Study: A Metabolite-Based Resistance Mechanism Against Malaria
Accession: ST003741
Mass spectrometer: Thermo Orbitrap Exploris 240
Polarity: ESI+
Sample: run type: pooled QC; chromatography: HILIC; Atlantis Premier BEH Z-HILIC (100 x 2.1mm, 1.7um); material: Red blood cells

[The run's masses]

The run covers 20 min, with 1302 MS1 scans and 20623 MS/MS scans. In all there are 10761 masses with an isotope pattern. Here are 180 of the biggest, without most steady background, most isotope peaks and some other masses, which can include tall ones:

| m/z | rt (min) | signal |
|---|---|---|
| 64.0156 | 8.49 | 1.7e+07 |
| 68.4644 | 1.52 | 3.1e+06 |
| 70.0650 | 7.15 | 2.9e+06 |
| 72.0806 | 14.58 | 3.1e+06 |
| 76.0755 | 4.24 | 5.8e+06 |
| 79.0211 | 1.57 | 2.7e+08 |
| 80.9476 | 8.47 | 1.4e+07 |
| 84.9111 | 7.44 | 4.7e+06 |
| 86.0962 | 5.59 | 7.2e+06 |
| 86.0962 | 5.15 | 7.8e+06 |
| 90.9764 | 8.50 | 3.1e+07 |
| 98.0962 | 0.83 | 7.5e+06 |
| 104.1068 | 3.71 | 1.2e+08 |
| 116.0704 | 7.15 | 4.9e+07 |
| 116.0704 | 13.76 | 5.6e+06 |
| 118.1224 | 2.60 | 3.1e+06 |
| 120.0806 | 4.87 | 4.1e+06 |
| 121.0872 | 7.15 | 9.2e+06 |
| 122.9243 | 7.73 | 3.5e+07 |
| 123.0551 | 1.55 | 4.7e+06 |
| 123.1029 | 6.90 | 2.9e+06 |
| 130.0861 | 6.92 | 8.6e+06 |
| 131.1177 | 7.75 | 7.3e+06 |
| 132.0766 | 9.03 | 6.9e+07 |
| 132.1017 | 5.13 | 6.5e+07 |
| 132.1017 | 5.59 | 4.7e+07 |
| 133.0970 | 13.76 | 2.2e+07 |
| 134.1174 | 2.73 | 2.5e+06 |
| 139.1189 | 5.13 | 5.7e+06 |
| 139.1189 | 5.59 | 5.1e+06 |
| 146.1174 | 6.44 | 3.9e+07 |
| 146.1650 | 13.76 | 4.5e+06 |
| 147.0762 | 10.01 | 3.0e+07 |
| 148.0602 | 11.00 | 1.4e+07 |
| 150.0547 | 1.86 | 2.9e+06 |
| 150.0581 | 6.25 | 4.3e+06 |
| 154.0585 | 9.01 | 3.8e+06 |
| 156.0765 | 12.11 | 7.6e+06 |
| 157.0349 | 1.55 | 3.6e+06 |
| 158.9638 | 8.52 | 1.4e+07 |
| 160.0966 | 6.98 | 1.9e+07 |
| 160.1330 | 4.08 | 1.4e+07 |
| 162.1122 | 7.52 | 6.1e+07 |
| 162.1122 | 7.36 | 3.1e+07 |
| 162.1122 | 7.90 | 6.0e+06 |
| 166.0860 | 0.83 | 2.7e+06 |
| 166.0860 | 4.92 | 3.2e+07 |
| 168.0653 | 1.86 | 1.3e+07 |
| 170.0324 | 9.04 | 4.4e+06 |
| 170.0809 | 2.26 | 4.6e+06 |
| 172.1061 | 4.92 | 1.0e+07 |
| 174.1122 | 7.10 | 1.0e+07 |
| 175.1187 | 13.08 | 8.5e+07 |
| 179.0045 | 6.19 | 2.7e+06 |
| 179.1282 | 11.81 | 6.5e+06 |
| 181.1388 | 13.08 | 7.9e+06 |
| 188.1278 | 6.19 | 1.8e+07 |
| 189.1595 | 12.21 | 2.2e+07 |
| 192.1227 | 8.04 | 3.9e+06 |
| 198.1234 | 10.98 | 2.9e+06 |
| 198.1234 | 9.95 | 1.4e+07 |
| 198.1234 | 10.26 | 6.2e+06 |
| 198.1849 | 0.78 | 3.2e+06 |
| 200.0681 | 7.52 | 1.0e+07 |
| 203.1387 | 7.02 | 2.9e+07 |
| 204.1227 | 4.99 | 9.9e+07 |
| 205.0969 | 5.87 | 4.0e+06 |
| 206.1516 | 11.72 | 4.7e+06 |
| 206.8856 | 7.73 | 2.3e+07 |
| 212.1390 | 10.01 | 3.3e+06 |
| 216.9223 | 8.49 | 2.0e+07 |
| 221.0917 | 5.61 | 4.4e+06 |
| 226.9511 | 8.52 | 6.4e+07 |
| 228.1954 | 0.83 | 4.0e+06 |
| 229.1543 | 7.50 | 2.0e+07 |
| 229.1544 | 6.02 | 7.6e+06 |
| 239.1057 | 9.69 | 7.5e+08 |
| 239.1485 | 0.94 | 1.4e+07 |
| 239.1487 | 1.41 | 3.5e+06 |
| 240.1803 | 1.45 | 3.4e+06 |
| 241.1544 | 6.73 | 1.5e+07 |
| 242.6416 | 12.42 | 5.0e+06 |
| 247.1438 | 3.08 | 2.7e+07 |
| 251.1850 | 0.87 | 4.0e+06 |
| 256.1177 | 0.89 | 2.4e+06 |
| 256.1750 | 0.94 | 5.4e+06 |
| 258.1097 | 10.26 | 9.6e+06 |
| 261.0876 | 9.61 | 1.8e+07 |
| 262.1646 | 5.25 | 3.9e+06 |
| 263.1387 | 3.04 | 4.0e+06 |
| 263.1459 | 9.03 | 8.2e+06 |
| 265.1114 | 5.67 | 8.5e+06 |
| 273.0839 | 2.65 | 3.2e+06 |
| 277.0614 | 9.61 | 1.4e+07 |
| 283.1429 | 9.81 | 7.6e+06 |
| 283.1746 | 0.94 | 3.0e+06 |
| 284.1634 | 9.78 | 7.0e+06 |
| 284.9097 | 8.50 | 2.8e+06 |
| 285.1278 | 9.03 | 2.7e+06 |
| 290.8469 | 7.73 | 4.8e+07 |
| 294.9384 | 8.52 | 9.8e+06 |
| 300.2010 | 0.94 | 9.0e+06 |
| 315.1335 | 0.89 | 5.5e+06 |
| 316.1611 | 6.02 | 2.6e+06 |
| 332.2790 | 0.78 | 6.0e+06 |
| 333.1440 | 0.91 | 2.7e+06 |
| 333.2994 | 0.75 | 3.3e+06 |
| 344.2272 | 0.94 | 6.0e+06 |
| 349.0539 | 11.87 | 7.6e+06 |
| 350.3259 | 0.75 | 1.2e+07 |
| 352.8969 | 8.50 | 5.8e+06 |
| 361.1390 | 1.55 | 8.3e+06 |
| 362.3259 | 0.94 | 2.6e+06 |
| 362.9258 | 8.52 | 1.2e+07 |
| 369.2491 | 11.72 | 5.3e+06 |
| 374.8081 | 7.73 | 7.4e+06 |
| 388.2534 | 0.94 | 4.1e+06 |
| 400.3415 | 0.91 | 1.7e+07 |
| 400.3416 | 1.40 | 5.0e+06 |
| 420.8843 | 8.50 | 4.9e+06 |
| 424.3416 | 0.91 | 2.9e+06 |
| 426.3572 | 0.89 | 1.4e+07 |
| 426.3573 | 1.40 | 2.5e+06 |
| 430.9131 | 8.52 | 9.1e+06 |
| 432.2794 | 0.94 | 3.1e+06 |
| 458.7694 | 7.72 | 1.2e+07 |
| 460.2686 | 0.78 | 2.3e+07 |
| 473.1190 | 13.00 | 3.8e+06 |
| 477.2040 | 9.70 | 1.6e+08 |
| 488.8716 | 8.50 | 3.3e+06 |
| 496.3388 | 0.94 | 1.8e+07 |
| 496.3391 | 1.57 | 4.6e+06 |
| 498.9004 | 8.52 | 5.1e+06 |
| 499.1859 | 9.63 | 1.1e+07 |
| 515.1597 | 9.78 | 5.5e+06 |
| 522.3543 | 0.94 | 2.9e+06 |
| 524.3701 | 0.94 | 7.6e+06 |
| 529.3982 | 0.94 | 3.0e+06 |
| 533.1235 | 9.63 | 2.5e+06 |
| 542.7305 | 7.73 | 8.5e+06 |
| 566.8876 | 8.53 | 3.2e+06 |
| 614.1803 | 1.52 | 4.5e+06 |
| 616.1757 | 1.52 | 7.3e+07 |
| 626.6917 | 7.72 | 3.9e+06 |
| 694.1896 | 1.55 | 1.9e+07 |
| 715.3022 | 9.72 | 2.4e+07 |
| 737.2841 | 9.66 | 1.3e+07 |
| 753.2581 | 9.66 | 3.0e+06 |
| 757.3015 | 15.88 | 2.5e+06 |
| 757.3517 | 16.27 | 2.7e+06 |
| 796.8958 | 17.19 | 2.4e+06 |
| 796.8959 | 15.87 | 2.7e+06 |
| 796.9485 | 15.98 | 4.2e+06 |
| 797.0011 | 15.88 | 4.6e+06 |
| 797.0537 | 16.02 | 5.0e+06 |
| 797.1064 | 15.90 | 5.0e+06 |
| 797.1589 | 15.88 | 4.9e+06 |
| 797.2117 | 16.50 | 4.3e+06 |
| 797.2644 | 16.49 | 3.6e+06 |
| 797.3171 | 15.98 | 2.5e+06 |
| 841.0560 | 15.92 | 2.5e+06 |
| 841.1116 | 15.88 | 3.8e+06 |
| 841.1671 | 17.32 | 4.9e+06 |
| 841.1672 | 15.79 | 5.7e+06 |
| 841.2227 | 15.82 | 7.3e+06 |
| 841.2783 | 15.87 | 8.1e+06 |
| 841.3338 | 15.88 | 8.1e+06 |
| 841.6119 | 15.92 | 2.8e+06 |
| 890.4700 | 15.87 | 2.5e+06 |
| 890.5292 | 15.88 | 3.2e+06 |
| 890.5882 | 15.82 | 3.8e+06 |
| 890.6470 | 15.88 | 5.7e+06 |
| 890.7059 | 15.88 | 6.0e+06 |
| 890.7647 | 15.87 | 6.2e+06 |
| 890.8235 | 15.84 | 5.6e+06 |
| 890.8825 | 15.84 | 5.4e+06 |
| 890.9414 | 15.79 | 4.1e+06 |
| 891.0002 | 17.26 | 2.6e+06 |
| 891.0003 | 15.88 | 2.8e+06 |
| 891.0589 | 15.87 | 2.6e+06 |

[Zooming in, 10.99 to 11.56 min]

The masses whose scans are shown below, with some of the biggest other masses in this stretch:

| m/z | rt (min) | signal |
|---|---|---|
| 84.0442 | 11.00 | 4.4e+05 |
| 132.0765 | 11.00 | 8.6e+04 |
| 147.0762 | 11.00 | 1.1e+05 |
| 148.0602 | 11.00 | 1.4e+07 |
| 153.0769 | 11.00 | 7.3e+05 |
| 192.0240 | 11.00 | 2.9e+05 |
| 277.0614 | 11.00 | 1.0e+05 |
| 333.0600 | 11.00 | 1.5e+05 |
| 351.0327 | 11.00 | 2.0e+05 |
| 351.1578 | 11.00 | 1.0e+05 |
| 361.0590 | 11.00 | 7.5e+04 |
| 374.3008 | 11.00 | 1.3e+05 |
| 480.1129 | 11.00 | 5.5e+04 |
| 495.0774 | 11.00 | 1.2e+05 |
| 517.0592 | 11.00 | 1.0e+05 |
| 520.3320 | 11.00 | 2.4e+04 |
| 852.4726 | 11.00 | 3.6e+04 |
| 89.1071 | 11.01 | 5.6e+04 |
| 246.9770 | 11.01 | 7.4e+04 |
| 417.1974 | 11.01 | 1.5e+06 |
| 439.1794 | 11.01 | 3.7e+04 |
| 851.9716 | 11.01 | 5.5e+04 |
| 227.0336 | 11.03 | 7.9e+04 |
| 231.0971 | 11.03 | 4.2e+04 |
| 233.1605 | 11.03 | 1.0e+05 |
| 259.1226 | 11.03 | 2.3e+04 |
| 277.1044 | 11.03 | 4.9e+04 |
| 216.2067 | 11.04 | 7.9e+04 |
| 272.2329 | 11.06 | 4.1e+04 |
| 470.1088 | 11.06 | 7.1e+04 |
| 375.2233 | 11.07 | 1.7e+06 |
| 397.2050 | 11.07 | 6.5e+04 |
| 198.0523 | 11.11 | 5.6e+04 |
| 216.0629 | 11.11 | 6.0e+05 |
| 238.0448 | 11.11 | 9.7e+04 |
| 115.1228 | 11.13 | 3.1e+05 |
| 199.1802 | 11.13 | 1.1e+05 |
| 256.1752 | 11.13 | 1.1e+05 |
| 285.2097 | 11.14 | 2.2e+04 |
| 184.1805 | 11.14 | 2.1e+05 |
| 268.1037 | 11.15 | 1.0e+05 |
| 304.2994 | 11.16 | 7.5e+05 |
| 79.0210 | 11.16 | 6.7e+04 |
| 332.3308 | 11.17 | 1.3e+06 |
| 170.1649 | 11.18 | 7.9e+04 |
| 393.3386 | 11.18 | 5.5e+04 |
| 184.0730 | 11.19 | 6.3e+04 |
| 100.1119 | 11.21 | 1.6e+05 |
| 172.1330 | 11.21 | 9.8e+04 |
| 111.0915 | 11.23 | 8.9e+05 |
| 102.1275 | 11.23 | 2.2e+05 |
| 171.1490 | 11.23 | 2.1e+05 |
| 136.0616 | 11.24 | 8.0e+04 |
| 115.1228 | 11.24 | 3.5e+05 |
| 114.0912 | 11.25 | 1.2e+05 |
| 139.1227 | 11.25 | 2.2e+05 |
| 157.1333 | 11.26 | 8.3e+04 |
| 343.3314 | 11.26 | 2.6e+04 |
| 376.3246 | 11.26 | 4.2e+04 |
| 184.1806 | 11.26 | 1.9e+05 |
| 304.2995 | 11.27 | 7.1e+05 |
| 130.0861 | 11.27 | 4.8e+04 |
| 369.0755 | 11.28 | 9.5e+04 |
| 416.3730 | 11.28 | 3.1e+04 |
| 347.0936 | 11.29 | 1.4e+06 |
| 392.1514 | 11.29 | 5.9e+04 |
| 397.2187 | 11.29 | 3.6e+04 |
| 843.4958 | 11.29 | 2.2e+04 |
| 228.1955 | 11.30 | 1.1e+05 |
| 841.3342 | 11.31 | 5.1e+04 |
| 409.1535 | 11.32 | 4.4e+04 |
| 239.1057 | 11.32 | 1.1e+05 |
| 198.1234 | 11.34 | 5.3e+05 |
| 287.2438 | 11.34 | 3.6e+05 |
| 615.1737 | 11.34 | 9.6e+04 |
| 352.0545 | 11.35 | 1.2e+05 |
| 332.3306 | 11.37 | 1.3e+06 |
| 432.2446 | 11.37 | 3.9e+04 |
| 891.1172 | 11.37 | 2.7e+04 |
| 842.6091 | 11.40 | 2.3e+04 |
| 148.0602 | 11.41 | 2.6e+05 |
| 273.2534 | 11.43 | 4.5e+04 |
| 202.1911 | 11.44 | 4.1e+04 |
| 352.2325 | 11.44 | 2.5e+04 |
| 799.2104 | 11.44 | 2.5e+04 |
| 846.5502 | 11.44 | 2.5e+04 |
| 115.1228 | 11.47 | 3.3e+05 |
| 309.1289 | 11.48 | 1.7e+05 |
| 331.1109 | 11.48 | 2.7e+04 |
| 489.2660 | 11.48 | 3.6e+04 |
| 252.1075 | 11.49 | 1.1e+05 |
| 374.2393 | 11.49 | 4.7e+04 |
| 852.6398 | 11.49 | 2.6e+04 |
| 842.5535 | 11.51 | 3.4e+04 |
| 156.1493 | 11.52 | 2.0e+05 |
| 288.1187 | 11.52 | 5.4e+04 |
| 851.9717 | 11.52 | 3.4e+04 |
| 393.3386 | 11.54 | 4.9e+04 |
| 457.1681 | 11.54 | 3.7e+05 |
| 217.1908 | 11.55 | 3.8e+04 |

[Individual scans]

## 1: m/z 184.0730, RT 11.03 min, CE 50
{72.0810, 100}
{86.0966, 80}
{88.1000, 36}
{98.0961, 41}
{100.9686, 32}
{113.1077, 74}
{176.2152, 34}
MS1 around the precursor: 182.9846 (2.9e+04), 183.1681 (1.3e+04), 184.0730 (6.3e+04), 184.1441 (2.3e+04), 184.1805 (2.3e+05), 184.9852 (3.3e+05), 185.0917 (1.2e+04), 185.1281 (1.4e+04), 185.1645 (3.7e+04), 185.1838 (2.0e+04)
Composition C5H15NO4P+; not identified further. This scan alone may not settle the call. The spectrum may be mixed.

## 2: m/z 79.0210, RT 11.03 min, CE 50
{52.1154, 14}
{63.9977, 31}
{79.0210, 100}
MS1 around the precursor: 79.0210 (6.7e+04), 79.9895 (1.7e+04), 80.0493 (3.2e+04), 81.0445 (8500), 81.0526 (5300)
Likely Dimethyl sulfoxide, C[S+](C)[O-] (C2H6OS, [M+H]+). This scan alone may not settle the call.
Candidates for C2H6OS [M+H]+, with the chance of each:
- Dimethyl sulfoxide, C[S+](C)[O-] (0.84)
- none of these (0.16)

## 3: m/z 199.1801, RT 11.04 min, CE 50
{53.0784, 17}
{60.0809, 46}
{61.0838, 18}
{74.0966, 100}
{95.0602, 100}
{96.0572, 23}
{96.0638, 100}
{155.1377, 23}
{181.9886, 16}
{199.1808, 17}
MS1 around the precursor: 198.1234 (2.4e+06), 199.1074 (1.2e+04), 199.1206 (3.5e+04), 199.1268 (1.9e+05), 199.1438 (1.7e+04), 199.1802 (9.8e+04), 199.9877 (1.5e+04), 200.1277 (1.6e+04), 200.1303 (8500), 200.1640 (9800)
Ion formula probably C11H23N2O+. The spectrum may be mixed.
Peak assignments:
- 60.0809 = C3H10N+
- 74.0966 = C4H12N+
- 95.0602 = C5H7N2+
- 199.1808 = C11H23N2O+ (precursor)

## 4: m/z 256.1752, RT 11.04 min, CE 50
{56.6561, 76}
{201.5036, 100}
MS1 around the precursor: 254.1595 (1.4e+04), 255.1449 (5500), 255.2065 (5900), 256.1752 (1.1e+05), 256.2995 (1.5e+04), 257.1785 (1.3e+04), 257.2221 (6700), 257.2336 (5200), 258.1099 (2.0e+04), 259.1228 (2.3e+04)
Composition C10H26NO6+; not identified further. This ion alone may not settle the call. Some main peaks are unassigned, so the spectrum may be mixed.

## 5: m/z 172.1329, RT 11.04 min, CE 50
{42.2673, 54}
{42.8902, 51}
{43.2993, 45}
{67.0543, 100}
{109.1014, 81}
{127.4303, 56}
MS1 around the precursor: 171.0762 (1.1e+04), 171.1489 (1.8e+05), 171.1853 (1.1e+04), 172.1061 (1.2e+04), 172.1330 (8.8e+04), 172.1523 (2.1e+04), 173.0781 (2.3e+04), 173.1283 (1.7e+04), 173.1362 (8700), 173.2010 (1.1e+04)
Composition C9H18NO2+; not identified further. Some main peaks are unassigned, so the spectrum may be mixed.

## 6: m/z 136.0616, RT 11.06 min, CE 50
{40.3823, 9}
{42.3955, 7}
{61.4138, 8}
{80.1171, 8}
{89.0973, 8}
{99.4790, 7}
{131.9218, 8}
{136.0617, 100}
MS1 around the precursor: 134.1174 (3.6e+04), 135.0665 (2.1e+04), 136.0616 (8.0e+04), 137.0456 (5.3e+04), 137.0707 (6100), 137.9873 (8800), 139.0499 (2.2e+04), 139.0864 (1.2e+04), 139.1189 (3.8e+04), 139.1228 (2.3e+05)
Composition C5H6N5+; not identified further. This scan alone may not settle the call.

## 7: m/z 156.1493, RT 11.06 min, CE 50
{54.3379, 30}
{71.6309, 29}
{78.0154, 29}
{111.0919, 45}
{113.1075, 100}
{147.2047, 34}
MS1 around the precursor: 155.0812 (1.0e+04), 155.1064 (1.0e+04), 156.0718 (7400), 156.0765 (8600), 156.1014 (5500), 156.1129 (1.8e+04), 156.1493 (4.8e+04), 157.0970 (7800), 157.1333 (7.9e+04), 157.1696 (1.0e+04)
Likely formula C8H17N3 ([M+H]+, ion C8H18N3+).
Candidates for C8H17N3 [M+H]+, with the chance of each:
- 1-Ethyl-3-(3-dimethylaminopropyl)carbodiimide, CCN=C=NCCCN(C)C (0.41)
- 2-(2-propyl-4,5-dihydroimidazol-1-yl)ethanamine, CCCC1=NCCN1CCN (0.04)
- none of these (0.55)
Peak assignments:
- 111.0919 = C6H11N2+
- 113.1075 = C6H13N2+

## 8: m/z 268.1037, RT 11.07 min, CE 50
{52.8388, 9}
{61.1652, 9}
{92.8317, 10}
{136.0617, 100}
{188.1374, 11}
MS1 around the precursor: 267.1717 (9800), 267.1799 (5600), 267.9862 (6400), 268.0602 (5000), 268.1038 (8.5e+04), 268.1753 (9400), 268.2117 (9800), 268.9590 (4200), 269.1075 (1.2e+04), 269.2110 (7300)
Composition C10H14N5O4+; not identified further. This scan alone may not settle the call.
Candidates for C10H13N5O4 [M+H]+, with the chance of each:
- 2-(hydroxymethyl)-5-(2-imino-1H-purin-9-yl)oxolane-3,4-diol, N=c1nc2c(c[nH]1)ncn2C1OC(CO)C(O)C1O (0.12)
- Adenosine, Nc1ncnc2c1ncn2C1OC(CO)C(O)C1O (0.04)
- 2-(6-aminopurin-9-yl)oxane-3,4,5-triol, Nc1ncnc2c1ncn2C1OCC(O)C(O)C1O (0.03)
- none of these (0.81)
Peak assignments:
- 136.0617 = C5H6N5+

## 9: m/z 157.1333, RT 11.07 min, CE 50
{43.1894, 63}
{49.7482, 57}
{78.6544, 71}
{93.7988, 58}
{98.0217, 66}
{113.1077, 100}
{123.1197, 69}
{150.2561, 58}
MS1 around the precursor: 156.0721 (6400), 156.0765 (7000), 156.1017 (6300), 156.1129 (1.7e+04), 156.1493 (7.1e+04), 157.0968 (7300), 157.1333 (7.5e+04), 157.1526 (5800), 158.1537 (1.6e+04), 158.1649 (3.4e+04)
Ion formula probably C8H17N2O+. Some main peaks are unassigned, so the spectrum may be mixed.

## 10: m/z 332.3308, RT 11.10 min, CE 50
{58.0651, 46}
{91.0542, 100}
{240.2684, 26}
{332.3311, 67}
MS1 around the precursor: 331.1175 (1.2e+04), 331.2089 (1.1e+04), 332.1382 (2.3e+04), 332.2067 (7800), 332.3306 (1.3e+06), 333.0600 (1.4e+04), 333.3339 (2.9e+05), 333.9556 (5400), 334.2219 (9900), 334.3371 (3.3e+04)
[M]+ of C23H42N: Benzyl-dimethyl-tetradecylammonium, CCCCCCCCCCCCCC[N+](C)(C)Cc1ccccc1, or an isomer much like it.
Peak assignments:
- 58.0651 = C3H8N+
- 91.0542 = C7H7+
- 240.2684 = C16H34N+
- 332.3311 = C23H42N+ (precursor)

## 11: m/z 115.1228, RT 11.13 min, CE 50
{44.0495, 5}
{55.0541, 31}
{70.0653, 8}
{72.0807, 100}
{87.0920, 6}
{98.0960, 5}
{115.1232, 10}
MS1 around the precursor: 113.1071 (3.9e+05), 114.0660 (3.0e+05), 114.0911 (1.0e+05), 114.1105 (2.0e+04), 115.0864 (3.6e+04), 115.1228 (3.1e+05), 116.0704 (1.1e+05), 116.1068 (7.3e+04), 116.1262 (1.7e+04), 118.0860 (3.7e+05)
Likely formula C6H14N2 ([M+H]+, ion C6H15N2+).
Candidates for C6H14N2 [M+H]+, with the chance of each:
- 2,4,5-trimethylimidazolidine, CC1NC(C)C(C)N1 (0.05)
- 2-methyl-1,3-diazepane, CC1NCCCCN1 (0.04)
- N'-ethenylbutane-1,4-diamine, C=CNCCCCN (0.04)
- 2-(aziridin-1-yl)-2-methylpropan-1-amine, CC(C)(CN)N1CC1 (0.03)
- none of these (0.84)
Peak assignments:
- 44.0495 = C2H6N+
- 55.0541 = C4H7+
- 70.0653 = C4H8N+
- 72.0807 = C4H10N+
- 87.0920 = C4H11N2+
- 98.0960 = C6H12N+
- 115.1232 = C6H15N2+ (precursor)

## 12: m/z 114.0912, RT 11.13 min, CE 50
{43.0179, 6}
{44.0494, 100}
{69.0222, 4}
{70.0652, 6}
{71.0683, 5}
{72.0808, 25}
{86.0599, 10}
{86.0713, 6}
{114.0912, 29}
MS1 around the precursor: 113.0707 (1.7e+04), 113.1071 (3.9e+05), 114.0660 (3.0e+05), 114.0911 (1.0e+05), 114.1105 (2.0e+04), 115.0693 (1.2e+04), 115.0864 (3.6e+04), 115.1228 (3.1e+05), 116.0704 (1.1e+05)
Composition C6H12NO+; not identified further.
Peak assignments:
- 43.0179 = C2H3O+
- 44.0494 = C2H6N+
- 70.0652 = C4H8N+
- 72.0808 = C4H10N+
- 86.0599 = C4H8NO+
- 114.0912 = C6H12NO+ (precursor)

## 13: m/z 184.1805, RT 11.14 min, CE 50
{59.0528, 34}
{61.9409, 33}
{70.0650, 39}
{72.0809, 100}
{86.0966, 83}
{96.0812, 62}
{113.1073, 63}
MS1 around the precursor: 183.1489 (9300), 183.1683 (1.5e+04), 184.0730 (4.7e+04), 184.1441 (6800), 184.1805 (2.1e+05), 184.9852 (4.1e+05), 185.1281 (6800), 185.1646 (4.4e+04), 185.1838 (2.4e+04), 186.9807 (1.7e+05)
Composition C10H22N3+; not identified further.
Peak assignments:
- 70.0650 = C4H8N+
- 72.0809 = C4H10N+
- 86.0966 = C5H12N+
- 96.0812 = C6H10N+
- 113.1073 = C6H13N2+

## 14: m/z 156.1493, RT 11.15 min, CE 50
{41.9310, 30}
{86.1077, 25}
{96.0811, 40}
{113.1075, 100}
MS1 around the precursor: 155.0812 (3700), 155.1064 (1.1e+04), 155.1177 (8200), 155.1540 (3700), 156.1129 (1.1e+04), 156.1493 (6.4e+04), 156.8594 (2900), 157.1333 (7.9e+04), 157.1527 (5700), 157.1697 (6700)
Composition C8H18N3+; not identified further.
Candidates for C8H17N3 [M+H]+, with the chance of each:
- N'-(1-aminoethyl)-3-methylpent-3-enimidamide, CC=C(C)CC(N)=NC(C)N (0.10)
- 2-(2-propyl-4,5-dihydroimidazol-1-yl)ethanamine, CCCC1=NCCN1CCN (0.05)
- 1,4,8-triazaspiro[5.5]undecane, C1CNCC2(C1)CNCCN2 (0.03)
- none of these (0.82)
Peak assignments:
- 96.0811 = C6H10N+
- 113.1075 = C6H13N2+

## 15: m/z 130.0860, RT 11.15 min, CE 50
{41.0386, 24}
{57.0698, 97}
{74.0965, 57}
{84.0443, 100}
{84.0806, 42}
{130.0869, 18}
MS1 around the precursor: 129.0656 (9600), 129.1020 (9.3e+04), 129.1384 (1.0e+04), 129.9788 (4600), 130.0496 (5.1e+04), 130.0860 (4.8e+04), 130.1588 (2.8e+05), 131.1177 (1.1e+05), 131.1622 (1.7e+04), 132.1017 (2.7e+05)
Likely formula C6H11NO2 ([M+H]+, ion C6H12NO2+).
Candidates for C6H11NO2 [M+H]+, with the chance of each:
- Pipecolic acid, O=C(O)C1CCCCN1 (0.20)
- cycloleucine, NC1(C(=O)O)CCCC1 (0.04)
- 2-imino-3-methylpentanoic acid, CCC(C)C(=N)C(=O)O (0.04)
- N-(2-methylpropyl)-2-oxoacetamide, CC(C)CNC(=O)C=O (0.03)
- none of these (0.69)
Peak assignments:
- 41.0386 = C3H5+
- 57.0698 = C4H9+
- 74.0965 = C4H12N+
- 84.0443 = C4H6NO+
- 84.0806 = C5H10N+
- 130.0869 = C6H12NO2+ (precursor)

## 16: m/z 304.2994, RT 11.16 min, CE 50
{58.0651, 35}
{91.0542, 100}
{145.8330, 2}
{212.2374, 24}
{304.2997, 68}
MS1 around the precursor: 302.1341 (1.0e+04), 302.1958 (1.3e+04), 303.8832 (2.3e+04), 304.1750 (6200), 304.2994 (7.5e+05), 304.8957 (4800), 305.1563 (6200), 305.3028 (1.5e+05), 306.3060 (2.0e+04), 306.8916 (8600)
[M]+ of C21H38N: Benzododecinium, CCCCCCCCCCCC[N+](C)(C)Cc1ccccc1, or an isomer much like it. Likely class: Benzene and substituted derivatives.
Peak assignments:
- 58.0651 = C3H8N+
- 91.0542 = C7H7+
- 212.2374 = C14H30N+
- 304.2997 = C21H38N+ (precursor)

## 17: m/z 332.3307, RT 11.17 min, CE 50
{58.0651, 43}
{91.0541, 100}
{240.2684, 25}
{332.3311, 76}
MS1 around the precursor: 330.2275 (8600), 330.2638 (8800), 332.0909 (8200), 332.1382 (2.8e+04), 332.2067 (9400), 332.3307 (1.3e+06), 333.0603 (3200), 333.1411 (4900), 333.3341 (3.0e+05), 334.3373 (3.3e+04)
[M]+ of C23H42N: Benzyl-dimethyl-tetradecylammonium, CCCCCCCCCCCCCC[N+](C)(C)Cc1ccccc1, or an isomer much like it.
Peak assignments:
- 58.0651 = C3H8N+
- 91.0541 = C7H7+
- 240.2684 = C16H34N+
- 332.3311 = C23H42N+ (precursor)

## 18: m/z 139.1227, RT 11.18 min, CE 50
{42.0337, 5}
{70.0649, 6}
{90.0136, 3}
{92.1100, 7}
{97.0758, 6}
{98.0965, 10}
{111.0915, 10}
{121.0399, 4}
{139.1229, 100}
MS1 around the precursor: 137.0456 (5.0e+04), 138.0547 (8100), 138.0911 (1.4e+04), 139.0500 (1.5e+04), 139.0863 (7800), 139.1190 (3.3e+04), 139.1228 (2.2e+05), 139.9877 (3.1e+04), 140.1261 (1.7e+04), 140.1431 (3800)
Composition C8H15N2+; not identified further.
Peak assignments:
- 42.0337 = C2H4N+
- 70.0649 = C4H8N+
- 97.0758 = C5H9N2+
- 98.0965 = C6H12N+
- 111.0915 = C6H11N2+
- 139.1229 = C8H15N2+ (precursor)

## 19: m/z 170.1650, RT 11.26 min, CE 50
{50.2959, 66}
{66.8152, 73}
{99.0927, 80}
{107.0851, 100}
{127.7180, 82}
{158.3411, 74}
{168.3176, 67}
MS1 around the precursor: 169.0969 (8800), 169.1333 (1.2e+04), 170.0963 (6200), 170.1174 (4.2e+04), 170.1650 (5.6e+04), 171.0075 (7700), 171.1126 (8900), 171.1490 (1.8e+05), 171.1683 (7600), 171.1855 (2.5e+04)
Composition C9H20N3+; not identified further. This scan alone may not settle the call. Some main peaks are unassigned, so the spectrum may be mixed.

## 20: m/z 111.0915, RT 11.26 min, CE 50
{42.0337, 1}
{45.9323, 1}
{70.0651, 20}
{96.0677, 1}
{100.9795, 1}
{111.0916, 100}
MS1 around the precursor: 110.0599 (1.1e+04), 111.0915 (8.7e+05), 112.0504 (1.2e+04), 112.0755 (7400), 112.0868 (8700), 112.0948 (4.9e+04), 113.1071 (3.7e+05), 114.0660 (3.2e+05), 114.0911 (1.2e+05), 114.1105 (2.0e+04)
Composition C6H11N2+; not identified further.
Peak assignments:
- 42.0337 = C2H4N+
- 70.0651 = C4H8N+
- 111.0916 = C6H11N2+ (precursor)

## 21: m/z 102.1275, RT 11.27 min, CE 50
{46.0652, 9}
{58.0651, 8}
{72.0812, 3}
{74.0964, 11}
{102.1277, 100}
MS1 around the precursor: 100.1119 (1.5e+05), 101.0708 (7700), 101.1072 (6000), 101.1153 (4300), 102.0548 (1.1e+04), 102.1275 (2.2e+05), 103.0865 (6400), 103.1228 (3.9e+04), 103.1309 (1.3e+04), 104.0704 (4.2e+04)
Likely formula C6H15N ([M+H]+, ion C6H16N+). Likely class: Organonitrogen compounds.
Candidates for C6H15N [M+H]+, with the chance of each:
- Triethylamine, CCN(CC)CC (0.47)
- none of these (0.53)
Peak assignments:
- 46.0652 = C2H8N+
- 58.0651 = C3H8N+
- 72.0812 = C4H10N+
- 74.0964 = C4H12N+
- 102.1277 = C6H16N+ (precursor)

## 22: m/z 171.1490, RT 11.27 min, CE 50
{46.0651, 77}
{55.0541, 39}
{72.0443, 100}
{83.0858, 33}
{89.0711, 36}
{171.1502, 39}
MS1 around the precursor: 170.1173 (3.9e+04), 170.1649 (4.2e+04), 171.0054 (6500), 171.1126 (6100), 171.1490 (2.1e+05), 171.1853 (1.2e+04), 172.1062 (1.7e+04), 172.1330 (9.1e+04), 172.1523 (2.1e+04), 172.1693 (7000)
Composition C9H19N2O+; not identified further. Likely class: Organic carbonic acids and derivatives.
Peak assignments:
- 46.0651 = C2H8N+
- 55.0541 = C4H7+
- 72.0443 = C3H6NO+
- 83.0858 = C6H11+
- 89.0711 = C3H9N2O+
- 171.1502 = C9H19N2O+ (precursor)

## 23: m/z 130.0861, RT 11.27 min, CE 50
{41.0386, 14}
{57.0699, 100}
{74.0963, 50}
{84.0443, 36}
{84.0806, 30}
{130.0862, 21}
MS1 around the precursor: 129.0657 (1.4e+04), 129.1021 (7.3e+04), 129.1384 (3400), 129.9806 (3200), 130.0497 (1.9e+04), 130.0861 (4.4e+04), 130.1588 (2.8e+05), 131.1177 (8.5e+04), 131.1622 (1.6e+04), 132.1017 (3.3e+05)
Likely formula C6H11NO2 ([M+H]+, ion C6H12NO2+).
Candidates for C6H11NO2 [M+H]+, with the chance of each:
- Pipecolic acid, O=C(O)C1CCCCN1 (0.21)
- 2-imino-4-methylpentanoic acid, CC(C)CC(=N)C(=O)O (0.03)
- none of these (0.76)
Peak assignments:
- 41.0386 = C3H5+
- 57.0699 = C4H9+
- 74.0963 = C4H12N+
- 84.0443 = C4H6NO+
- 84.0806 = C5H10N+
- 130.0862 = C6H12NO2+ (precursor)

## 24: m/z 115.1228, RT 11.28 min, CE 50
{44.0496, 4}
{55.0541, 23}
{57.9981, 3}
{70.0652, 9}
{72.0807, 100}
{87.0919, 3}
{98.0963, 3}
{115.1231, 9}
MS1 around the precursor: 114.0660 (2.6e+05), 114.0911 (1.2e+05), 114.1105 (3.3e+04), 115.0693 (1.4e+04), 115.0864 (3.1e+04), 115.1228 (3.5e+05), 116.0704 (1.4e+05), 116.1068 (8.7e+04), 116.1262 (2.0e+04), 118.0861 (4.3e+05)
Likely formula C6H14N2 ([M+H]+, ion C6H15N2+).
Candidates for C6H14N2 [M+H]+, with the chance of each:
- 2,4,5-trimethylimidazolidine, CC1NC(C)C(C)N1 (0.05)
- 2-methyl-1,3-diazepane, CC1NCCCCN1 (0.04)
- N'-ethenylbutane-1,4-diamine, C=CNCCCCN (0.04)
- 2-(aziridin-1-yl)-2-methylpropan-1-amine, CC(C)(CN)N1CC1 (0.03)
- none of these (0.84)
Peak assignments:
- 44.0496 = C2H6N+
- 55.0541 = C4H7+
- 70.0652 = C4H8N+
- 72.0807 = C4H10N+
- 115.1231 = C6H15N2+ (precursor)

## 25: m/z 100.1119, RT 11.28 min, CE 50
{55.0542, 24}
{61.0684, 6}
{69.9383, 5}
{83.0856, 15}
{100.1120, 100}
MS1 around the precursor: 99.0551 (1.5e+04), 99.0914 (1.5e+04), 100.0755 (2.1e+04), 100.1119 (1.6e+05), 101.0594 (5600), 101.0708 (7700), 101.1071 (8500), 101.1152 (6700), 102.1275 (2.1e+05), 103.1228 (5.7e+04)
Composition C6H14N+; not identified further. Likely class: Organonitrogen compounds.
Peak assignments:
- 55.0542 = C4H7+
- 83.0856 = C6H11+
- 100.1120 = C6H14N+ (precursor)

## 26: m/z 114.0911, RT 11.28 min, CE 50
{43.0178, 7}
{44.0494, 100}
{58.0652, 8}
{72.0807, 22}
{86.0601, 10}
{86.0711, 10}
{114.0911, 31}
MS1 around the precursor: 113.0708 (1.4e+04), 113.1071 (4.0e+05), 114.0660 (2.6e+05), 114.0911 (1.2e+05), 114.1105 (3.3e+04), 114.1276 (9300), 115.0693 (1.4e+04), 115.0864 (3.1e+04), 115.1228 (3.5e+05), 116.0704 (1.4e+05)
Composition C6H12NO+; not identified further.
Peak assignments:
- 43.0178 = C2H3O+
- 44.0494 = C2H6N+
- 58.0652 = C3H8N+
- 72.0807 = C4H10N+
- 86.0601 = C4H8NO+
- 114.0911 = C6H12NO+ (precursor)

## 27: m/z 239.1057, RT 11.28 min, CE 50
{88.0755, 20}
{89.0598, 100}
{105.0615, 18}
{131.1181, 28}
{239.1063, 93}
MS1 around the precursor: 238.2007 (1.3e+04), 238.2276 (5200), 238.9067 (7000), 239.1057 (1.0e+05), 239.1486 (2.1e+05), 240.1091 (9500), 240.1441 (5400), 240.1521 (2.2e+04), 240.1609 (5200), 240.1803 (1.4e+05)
[M+H]+ of C8H18N2O4S: 4-(2-Hydroxyethyl)-1-piperazineethanesulfonic acid, O=S(=O)(O)CCN1CCN(CCO)CC1.
Candidates for C8H18N2O4S [M+H]+, with the chance of each:
- 4-(2-Hydroxyethyl)-1-piperazineethanesulfonic acid, O=S(=O)(O)CCN1CCN(CCO)CC1 (0.93)
- none of these (0.07)
Peak assignments:
- 88.0755 = C4H10NO+
- 89.0598 = C4H9O2+
- 131.1181 = C6H15N2O+ (*N1CCN(CCO)CC1)
- 239.1063 = C8H19N2O4S+ (precursor)

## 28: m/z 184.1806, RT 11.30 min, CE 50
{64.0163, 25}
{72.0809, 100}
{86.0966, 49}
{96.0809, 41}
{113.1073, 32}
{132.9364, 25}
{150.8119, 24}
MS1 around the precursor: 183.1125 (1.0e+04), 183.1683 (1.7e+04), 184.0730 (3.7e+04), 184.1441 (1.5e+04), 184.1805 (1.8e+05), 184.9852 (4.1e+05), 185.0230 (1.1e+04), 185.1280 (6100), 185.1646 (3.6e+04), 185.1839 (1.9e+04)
Composition C10H22N3+; not identified further.
Peak assignments:
- 72.0809 = C4H10N+
- 86.0966 = C5H12N+
- 96.0809 = C6H10N+
- 113.1073 = C6H13N2+

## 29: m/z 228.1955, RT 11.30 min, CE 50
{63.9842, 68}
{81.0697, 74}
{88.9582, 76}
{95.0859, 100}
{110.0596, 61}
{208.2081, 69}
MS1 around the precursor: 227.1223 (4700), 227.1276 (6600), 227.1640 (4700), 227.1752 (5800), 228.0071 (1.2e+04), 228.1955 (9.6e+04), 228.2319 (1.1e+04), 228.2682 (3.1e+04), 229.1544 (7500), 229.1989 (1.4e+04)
Composition C13H26NO2+; not identified further.
Candidates for C13H22O2 [M+NH4]+, with the chance of each:
- Neryl propionate, CCC(=O)OCC=C(C)CCC=C(C)C (0.19)
- 1,5-Dimethyl-1-vinylhex-4-enyl propionate, C=CC(C)(CCC=C(C)C)OC(=O)CC (0.05)
- none of these (0.76)
Peak assignments:
- 81.0697 = C6H9+
- 95.0859 = C7H11+
- 110.0596 = C6H8NO+

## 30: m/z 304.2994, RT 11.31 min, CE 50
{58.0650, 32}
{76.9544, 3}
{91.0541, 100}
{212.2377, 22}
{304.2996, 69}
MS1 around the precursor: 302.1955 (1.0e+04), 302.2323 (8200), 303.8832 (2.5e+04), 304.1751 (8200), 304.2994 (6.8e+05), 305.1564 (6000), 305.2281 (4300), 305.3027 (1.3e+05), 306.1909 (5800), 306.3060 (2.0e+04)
[M]+ of C21H38N: Benzododecinium, CCCCCCCCCCCC[N+](C)(C)Cc1ccccc1, or an isomer much like it. Likely class: Benzene and substituted derivatives.
Peak assignments:
- 58.0650 = C3H8N+
- 91.0541 = C7H7+
- 212.2377 = C14H30N+
- 304.2996 = C21H38N+ (precursor)

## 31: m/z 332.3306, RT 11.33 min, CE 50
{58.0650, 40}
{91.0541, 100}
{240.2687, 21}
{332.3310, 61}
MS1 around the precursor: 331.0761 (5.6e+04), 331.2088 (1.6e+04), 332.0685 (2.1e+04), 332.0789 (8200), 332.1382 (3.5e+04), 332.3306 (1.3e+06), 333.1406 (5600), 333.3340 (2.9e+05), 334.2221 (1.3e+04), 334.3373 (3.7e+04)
Composition C23H42N+; not identified further. Likely class: Benzene and substituted derivatives.
Peak assignments:
- 58.0650 = C3H8N+
- 91.0541 = C7H7+
- 240.2687 = C16H34N+
- 332.3310 = C23H42N+ (precursor)

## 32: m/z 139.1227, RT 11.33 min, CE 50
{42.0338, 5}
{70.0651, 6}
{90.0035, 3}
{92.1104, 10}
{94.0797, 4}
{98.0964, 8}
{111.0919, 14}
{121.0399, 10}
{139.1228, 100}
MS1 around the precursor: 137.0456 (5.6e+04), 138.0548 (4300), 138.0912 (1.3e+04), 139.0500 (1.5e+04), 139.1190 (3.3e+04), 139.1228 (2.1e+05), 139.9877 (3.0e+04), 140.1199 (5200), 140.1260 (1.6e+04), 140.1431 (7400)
Composition C8H15N2+; not identified further.
Peak assignments:
- 42.0338 = C2H4N+
- 70.0651 = C4H8N+
- 98.0964 = C6H12N+
- 111.0919 = C6H11N2+
- 139.1228 = C8H15N2+ (precursor)

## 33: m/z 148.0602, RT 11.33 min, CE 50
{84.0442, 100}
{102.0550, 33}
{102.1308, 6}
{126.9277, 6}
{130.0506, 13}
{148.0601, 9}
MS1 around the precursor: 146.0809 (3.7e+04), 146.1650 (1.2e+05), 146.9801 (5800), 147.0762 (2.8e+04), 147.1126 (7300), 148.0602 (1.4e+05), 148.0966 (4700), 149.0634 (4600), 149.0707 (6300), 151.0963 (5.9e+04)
[M+H]+ of C5H9NO4: glutamic acid, NC(CCC(=O)O)C(=O)O. Likely class: Carboxylic acids and derivatives.
Candidates for C5H9NO4 [M+H]+, with the chance of each:
- glutamic acid, NC(CCC(=O)O)C(=O)O (0.92)
- none of these (0.08)
Peak assignments:
- 84.0442 = C4H6NO+
- 102.0550 = C4H8NO2+
- 130.0506 = C5H8NO3+
- 148.0601 = C5H10NO4+ (precursor)

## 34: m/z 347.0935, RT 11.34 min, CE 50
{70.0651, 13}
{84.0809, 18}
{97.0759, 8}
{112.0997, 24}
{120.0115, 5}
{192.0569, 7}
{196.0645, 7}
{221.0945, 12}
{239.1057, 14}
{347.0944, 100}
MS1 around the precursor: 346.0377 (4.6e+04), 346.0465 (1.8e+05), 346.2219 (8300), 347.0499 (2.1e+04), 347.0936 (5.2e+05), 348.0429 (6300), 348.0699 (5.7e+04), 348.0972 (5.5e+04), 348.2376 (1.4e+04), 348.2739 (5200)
Likely formula C10H22N2O7S2 ([M+H]+, ion C10H23N2O7S2+).
Candidates for C10H22N2O7S2 [M+H]+, with the chance of each:
- O=S(=O)(O)CCOCCN1CCN(CCS(=O)(=O)O)CC1 (in silico) (0.21)
- O=S(=O)(O)CCOS(=O)(=O)CCN1CCN(CCO)CC1 (0.05)
- none of these (0.74)
Peak assignments:
- 70.0651 = C4H8N+
- 84.0809 = C5H10N+
- 97.0759 = C5H9N2+
- 120.0115 = C3H6NO2S+
- 196.0645 = C6H14NO4S+
- 221.0945 = C8H17N2O3S+
- 239.1057 = C8H19N2O4S+
- 347.0944 = C10H23N2O7S2+ (precursor)

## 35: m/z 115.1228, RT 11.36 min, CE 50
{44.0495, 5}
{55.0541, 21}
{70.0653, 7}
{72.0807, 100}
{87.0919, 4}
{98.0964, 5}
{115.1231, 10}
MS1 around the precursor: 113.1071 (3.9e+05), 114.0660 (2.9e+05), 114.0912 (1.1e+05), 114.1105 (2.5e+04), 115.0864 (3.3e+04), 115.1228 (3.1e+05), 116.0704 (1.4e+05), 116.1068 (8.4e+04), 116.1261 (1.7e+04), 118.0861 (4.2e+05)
Likely formula C6H14N2 ([M+H]+, ion C6H15N2+).
Candidates for C6H14N2 [M+H]+, with the chance of each:
- 2,4,5-trimethylimidazolidine, CC1NC(C)C(C)N1 (0.05)
- 2-methyl-1,3-diazepane, CC1NCCCCN1 (0.04)
- N'-ethenylbutane-1,4-diamine, C=CNCCCCN (0.04)
- 2-(aziridin-1-yl)-2-methylpropan-1-amine, CC(C)(CN)N1CC1 (0.03)
- none of these (0.84)
Peak assignments:
- 44.0495 = C2H6N+
- 55.0541 = C4H7+
- 70.0653 = C4H8N+
- 72.0807 = C4H10N+
- 98.0964 = C6H12N+
- 115.1231 = C6H15N2+ (precursor)

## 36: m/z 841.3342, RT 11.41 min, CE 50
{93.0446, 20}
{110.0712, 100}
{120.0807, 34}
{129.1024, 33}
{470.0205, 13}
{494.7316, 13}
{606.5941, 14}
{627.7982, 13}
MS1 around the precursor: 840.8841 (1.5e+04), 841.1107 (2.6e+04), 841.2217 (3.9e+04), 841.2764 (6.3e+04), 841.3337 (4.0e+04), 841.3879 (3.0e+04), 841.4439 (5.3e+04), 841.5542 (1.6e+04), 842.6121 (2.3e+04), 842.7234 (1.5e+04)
Fragments with one fitting formula: 129.1024 C6H13N2O+, 120.0807 C8H10N+, 110.0712 C5H8N3+, 93.0446 C5H5N2+. Formula: undetermined. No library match. The spectrum may be mixed.

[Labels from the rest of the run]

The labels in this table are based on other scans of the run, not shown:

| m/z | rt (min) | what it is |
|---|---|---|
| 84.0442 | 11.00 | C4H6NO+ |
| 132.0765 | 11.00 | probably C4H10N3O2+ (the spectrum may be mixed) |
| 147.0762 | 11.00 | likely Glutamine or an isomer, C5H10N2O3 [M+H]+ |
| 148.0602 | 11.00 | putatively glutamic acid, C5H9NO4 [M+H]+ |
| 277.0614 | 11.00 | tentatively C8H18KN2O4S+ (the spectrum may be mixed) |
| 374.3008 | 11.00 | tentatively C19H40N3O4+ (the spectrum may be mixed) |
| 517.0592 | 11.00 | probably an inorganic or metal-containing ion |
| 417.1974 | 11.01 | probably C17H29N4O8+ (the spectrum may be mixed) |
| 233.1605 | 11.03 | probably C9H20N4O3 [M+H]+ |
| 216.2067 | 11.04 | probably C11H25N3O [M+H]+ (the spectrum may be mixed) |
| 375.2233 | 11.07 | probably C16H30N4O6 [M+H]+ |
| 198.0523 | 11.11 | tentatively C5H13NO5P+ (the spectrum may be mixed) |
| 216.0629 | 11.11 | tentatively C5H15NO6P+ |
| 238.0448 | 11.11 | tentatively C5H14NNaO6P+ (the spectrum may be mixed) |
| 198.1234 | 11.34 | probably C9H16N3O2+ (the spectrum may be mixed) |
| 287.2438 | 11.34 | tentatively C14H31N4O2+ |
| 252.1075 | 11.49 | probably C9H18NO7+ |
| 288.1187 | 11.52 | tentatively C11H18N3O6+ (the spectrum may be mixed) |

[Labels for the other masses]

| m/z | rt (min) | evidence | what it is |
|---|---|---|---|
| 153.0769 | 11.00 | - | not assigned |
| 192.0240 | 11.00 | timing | probably [M+2Na-H]+ of the molecule that gives 148.0602 (putatively glutamic acid) |
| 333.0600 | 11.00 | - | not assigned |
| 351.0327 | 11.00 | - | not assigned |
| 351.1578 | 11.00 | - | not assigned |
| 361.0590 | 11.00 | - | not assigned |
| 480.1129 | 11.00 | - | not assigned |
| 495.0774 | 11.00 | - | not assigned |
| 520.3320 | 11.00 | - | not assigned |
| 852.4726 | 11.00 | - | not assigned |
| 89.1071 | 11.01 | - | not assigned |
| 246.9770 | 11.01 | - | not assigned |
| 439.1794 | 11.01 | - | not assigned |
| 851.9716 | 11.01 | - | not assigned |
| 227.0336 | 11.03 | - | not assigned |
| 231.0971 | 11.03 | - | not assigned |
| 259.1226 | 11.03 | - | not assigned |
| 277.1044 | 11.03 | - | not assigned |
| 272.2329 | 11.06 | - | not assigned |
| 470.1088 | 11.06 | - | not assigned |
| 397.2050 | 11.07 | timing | probably [M+Na]+ of the molecule that gives 375.2233 (C16H30N4O6) |
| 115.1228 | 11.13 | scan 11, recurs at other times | probably C6H14N2 [M+H]+ (perhaps background, or a peak's tail) |
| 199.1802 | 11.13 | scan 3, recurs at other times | tentatively C11H23N2O+ (the spectrum may be mixed) (perhaps background, or a peak's tail) |
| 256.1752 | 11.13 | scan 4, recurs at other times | probably C10H26NO6+ (the spectrum may be mixed) (perhaps background, or a peak's tail) |
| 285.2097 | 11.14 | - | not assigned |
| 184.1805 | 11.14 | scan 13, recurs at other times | C10H22N3+ (perhaps background, or a peak's tail) |
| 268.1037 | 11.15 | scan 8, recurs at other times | probably C10H14N5O4+ (perhaps background, or a peak's tail) |
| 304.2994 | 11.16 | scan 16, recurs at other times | Benzododecinium or an isomer, C21H38N [M]+, usually a lab contaminant (perhaps background, or a peak's tail) |
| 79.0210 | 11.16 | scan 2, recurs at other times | likely Dimethyl sulfoxide, C2H6OS [M+H]+, usually a lab contaminant (perhaps background, or a peak's tail) |
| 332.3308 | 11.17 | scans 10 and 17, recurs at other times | Benzyl-dimethyl-tetradecylammonium or an isomer, C23H42N [M]+, usually a lab contaminant (perhaps background, or a peak's tail) |
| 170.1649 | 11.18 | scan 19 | probably C9H20N3+ (the spectrum may be mixed) |
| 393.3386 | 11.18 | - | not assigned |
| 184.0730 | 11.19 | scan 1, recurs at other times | probably C5H15NO4P+ (the spectrum may be mixed) (perhaps background, or a peak's tail) |
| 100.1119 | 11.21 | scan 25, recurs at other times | C6H14N+ (perhaps background, or a peak's tail) |
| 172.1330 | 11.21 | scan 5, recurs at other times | probably C9H18NO2+ (the spectrum may be mixed) (perhaps background, or a peak's tail) |
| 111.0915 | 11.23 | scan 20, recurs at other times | C6H11N2+ (perhaps background, or a peak's tail) |
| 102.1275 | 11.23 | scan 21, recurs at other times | probably C6H15N [M+H]+ (perhaps background, or a peak's tail) |
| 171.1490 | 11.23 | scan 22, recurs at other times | C9H19N2O+ (perhaps background, or a peak's tail) |
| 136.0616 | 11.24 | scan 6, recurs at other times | probably C5H6N5+ (perhaps background, or a peak's tail) |
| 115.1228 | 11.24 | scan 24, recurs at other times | probably C6H14N2 [M+H]+ (perhaps background, or a peak's tail) |
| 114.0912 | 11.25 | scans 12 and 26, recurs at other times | C6H12NO+ (perhaps background, or a peak's tail) |
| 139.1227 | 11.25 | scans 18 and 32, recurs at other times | C8H15N2+ (perhaps background, or a peak's tail) |
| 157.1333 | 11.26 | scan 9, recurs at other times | tentatively C8H17N2O+ (the spectrum may be mixed) (perhaps background, or a peak's tail) |
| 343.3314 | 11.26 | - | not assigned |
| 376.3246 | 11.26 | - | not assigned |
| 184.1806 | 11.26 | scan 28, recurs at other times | C10H22N3+ (perhaps background, or a peak's tail) |
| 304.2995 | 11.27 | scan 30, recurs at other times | Benzododecinium or an isomer, C21H38N [M]+, usually a lab contaminant (perhaps background, or a peak's tail) |
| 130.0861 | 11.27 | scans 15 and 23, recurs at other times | probably C6H11NO2 [M+H]+ (perhaps background, or a peak's tail) |
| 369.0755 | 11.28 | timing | probably [M+Na]+ of the molecule that gives 347.0936 (C10H22N2O7S2) |
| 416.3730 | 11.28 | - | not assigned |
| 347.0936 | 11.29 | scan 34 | probably C10H22N2O7S2 [M+H]+ |
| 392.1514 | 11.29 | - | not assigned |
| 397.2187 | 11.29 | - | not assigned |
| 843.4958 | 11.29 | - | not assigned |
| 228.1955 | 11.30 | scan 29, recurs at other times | C13H26NO2+ (perhaps background, or a peak's tail) |
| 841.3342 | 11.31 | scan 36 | not assigned |
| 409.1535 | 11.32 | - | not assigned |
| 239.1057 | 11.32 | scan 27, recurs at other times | 4-(2-Hydroxyethyl)-1-piperazineethanesulfonic acid, C8H18N2O4S [M+H]+, usually a lab contaminant (perhaps background, or a peak's tail) |
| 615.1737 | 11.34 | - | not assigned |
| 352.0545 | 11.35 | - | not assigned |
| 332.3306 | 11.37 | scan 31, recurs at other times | C23H42N+ (perhaps background, or a peak's tail) |
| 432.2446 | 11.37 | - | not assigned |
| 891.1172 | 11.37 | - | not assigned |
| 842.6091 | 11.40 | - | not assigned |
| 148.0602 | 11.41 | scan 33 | glutamic acid, C5H9NO4 [M+H]+ |
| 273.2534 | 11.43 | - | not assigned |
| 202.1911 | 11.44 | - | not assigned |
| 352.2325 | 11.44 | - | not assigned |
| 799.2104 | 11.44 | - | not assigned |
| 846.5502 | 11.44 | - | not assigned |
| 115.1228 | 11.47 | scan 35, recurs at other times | probably C6H14N2 [M+H]+ (perhaps background, or a peak's tail) |
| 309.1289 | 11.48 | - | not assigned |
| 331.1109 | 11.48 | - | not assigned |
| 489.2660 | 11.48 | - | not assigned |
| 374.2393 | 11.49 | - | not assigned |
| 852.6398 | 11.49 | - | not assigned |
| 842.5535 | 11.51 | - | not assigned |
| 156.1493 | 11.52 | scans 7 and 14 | probably C8H17N3 [M+H]+ |
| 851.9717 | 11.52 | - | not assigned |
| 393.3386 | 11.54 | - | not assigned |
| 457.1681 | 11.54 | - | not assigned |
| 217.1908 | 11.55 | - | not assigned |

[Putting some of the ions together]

- At 11.00 min, 2 masses probably come from one molecule, putatively glutamic acid (C5H9NO4): 148.0602 [M+H]+ and 192.0240 [M+2Na-H]+.
- At 11.07 min, 2 masses probably come from one molecule, C16H30N4O6: 375.2233 [M+H]+ and 397.2050 [M+Na]+.
- At 11.29 min, 2 masses probably come from one molecule, C10H22N2O7S2: 347.0936 [M+H]+ and 369.0755 [M+Na]+.